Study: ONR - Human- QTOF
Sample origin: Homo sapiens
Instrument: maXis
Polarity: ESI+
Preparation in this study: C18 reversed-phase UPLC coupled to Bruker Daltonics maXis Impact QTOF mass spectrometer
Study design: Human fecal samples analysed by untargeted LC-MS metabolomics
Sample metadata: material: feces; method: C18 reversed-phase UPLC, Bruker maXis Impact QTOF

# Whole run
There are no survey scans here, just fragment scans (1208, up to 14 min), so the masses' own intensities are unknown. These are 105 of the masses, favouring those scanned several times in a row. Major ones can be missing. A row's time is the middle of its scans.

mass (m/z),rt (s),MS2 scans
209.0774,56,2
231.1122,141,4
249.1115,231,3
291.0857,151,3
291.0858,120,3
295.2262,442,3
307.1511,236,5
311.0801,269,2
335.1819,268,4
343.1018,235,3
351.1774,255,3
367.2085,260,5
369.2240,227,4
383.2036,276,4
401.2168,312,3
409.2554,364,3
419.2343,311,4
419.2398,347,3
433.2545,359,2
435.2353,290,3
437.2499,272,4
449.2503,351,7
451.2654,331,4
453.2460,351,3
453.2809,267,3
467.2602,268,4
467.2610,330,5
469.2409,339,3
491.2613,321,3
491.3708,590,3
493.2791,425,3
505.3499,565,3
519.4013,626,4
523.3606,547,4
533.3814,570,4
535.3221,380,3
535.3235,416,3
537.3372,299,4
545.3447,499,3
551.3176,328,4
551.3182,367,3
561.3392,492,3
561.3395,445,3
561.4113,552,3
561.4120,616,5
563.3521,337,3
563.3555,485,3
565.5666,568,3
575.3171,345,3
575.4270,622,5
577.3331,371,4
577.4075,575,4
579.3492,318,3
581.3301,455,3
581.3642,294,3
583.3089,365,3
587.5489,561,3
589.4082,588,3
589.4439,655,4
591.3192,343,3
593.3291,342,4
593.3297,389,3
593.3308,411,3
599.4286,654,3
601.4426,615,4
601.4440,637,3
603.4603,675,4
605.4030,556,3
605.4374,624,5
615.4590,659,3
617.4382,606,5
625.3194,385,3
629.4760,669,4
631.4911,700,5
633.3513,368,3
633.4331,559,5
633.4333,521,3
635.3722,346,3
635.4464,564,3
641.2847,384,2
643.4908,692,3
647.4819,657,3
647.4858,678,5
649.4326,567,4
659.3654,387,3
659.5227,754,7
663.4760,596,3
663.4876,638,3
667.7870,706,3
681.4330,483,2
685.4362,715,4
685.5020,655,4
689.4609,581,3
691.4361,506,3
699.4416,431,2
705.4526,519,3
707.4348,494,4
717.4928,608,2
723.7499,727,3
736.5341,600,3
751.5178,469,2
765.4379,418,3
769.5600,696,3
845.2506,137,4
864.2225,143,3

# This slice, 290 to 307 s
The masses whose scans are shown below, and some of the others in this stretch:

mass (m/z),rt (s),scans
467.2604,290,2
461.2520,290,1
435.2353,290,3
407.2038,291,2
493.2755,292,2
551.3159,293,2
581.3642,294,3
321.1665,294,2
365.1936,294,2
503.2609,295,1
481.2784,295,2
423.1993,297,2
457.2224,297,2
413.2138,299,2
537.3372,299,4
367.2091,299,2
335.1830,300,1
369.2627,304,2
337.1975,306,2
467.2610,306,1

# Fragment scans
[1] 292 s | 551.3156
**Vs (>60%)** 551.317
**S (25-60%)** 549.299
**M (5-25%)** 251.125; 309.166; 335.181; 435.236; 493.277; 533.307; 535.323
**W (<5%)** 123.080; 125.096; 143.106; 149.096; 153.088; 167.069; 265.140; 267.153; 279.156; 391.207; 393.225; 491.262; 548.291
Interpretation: By mass alone: 125.096 C8H13O+, 123.080 C8H11O+. No confident formula. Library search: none.

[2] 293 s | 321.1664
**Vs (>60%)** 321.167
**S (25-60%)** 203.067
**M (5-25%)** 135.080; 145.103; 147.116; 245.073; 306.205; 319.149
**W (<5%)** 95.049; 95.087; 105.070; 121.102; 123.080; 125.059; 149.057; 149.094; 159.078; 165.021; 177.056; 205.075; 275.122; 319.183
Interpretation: Assigned ions: 203.067 C10H12NaO3+, 135.080 C9H11O+. Tentative composition C16H26NaO5+.
Structure candidates for C16H26O5 [M+Na]+, most likely first: Artemether, COC1OC2OC3(C)CCC4C(C)CCC(C1C)C24OO3, p=0.26; other, p=0.74

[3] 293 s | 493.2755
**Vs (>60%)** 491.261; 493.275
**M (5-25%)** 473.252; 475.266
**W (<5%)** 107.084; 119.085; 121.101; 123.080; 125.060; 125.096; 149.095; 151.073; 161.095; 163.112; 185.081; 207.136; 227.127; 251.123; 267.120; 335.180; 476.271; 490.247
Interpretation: Precursor loses H2O to 475.266. By mass alone: 125.096 C8H13O+. No confident formula. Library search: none.

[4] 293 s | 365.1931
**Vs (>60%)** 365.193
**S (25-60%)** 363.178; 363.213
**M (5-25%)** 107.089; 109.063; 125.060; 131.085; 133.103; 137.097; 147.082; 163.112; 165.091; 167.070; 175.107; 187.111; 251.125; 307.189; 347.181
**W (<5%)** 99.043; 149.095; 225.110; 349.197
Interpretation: Assigned product ions: 347.181 C18H28NaO5+, 307.189 C18H27O4+, 165.091 C10H13O2+, 131.085 C10H11+. Tentative composition C18H30NaO6+.

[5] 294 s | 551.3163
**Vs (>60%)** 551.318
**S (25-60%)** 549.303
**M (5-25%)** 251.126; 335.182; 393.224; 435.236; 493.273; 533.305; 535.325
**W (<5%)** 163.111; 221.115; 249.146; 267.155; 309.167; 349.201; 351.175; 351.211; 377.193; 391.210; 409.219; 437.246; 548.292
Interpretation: Precursor loses H2O to 533.305. No confident formula. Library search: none.

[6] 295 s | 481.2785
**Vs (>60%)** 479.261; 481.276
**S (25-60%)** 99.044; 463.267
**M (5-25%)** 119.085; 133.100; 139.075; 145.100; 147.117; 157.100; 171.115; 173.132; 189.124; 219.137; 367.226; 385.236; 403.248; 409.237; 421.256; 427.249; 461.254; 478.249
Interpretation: Precursor loses H2O to 463.267, C2H4O2 to 421.256. Assigned product ions: 463.267 C26H39O7+, 409.237 C26H33O4+, 99.044 C5H7O2+. Ion C26H41O8+, likely [M+H]+ of C26H40O8; structure open.

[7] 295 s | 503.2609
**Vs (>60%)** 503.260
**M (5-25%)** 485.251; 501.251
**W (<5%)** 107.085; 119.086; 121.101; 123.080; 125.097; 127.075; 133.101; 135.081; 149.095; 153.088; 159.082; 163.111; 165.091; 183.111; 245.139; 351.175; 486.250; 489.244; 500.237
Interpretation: Elutes with scan 6, and together they fit one molecule, C26H40O8, as [M+H]+ there and [M+Na]+ here. That would make the ion C26H40NaO8+.

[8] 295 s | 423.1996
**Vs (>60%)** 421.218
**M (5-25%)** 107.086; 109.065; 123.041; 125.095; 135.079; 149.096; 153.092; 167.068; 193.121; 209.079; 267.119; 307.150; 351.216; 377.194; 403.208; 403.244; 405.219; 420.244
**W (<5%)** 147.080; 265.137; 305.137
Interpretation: By mass alone: 149.096 C10H13O+, 109.065 C7H9O+. No confident formula. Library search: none.

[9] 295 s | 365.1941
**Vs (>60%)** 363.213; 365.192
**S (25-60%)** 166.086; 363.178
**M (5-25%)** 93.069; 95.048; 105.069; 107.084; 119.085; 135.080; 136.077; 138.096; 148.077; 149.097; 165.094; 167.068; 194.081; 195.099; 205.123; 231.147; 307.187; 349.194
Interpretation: Tentative composition C18H30NaO6+. A better scan would help confirm this.

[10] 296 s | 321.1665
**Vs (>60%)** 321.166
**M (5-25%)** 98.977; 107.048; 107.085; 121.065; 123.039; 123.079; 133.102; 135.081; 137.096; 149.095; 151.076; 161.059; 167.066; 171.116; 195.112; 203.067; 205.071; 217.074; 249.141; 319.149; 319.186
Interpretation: Tentative composition C16H26NaO5+. A better scan would help confirm this.

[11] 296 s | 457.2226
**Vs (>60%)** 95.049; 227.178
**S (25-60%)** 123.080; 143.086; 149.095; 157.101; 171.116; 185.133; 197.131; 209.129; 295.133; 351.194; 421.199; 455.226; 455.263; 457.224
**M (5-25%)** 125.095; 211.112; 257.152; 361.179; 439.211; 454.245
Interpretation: Precursor loses H2O to 439.211. Tentative composition C26H33O7+. A better scan would help confirm this.

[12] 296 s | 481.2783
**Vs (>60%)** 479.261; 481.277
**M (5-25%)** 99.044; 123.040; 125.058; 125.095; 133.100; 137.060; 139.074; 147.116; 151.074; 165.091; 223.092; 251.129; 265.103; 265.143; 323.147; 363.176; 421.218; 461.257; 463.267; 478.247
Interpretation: Tentative composition C26H41O8+. A better scan would help confirm this.

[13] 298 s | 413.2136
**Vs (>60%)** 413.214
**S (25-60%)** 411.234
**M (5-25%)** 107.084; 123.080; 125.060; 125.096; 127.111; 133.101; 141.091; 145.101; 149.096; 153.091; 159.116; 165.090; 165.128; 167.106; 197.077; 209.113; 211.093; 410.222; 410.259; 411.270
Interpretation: By mass alone: 149.096 C10H13O+, 145.101 C11H13+, 133.101 C10H13+, 125.096 C8H13O+, 125.060 C7H9O2+. No confident formula. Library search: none.

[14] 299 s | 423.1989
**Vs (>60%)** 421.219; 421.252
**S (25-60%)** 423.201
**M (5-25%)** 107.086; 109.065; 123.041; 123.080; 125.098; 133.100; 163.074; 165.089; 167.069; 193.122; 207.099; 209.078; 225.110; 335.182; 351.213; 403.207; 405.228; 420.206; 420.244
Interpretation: By mass alone: 133.100 C10H13+, 123.080 C8H11O+, 107.086 C8H11+. No confident formula. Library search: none.

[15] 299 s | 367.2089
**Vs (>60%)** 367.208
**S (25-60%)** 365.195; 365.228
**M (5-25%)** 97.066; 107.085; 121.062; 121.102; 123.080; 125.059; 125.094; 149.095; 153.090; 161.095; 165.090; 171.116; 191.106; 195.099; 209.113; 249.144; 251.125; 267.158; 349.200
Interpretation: Composition C18H32NaO6+; not identified further. A better scan would help confirm this.

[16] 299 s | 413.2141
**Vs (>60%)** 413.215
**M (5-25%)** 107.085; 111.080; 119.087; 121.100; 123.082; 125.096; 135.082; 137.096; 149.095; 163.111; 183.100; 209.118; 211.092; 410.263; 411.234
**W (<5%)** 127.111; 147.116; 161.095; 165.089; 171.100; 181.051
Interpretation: By mass alone: 137.096 C9H13O+, 125.096 C8H13O+, 121.100 C9H13+, 111.080 C7H11O+, 107.085 C8H11+. No confident formula. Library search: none.

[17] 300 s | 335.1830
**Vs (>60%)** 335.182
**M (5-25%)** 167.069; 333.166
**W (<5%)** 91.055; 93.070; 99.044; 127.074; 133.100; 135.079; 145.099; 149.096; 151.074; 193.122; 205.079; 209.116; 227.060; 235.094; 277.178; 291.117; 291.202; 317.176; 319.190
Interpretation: Tentative composition C17H28NaO5+. A better scan would help confirm this.

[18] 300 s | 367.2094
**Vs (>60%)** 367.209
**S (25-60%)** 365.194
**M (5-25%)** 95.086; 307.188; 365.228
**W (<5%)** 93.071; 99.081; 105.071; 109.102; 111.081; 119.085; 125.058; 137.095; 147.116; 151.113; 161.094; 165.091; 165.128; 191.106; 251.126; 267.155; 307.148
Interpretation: Precursor loses C2H4O2 to 307.188. Tentative composition C18H32NaO6+. A better scan would help confirm this.

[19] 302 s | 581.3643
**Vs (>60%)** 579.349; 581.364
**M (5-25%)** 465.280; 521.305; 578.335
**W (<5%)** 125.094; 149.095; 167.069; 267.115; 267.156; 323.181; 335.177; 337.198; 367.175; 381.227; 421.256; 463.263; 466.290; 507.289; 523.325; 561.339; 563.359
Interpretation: Ranked ion formulas (unconfirmed): C30H54NaO9+, score 0.14. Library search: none.

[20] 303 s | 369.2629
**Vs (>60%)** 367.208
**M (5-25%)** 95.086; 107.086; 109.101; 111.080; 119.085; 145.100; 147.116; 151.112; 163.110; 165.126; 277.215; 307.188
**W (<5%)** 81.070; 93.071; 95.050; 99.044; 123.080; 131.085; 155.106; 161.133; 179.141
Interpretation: Ion C21H37O5+, likely [M+H]+ of C21H36O5; structure open. Much of the strong signal is not assigned to this ion.

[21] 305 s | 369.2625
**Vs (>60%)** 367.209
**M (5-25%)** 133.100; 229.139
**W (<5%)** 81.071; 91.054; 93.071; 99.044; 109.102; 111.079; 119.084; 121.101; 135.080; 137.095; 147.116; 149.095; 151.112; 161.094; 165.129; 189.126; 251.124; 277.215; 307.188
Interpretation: Tentative composition C21H37O5+. A better scan would help confirm this. Much of the strong signal is not assigned to this ion.

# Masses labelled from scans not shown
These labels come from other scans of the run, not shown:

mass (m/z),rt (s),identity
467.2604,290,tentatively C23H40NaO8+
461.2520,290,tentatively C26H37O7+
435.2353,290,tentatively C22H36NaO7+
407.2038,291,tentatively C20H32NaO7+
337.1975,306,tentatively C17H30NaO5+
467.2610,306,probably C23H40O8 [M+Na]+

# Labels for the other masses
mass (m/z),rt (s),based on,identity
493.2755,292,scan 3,unknown
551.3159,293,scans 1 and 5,unknown
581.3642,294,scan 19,unknown
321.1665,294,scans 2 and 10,tentatively C16H26NaO5+
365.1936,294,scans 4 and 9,tentatively C18H30NaO6+
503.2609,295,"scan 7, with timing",probably [M+Na]+ of the molecule that gives 481.2784 (C26H40O8)
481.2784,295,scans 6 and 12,probably C26H40O8 [M+H]+
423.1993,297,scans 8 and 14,unknown
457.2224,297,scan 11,tentatively C26H33O7+
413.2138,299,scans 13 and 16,unknown
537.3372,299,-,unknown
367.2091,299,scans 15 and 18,probably C18H32NaO6+
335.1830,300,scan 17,tentatively C17H28NaO5+
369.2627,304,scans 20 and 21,probably C21H36O5 [M+H]+ (the spectrum may be mixed)

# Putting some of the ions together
- At 295 s, 2 masses probably come from one molecule, C26H40O8: 481.2784 [M+H]+ and 503.2609 [M+Na]+.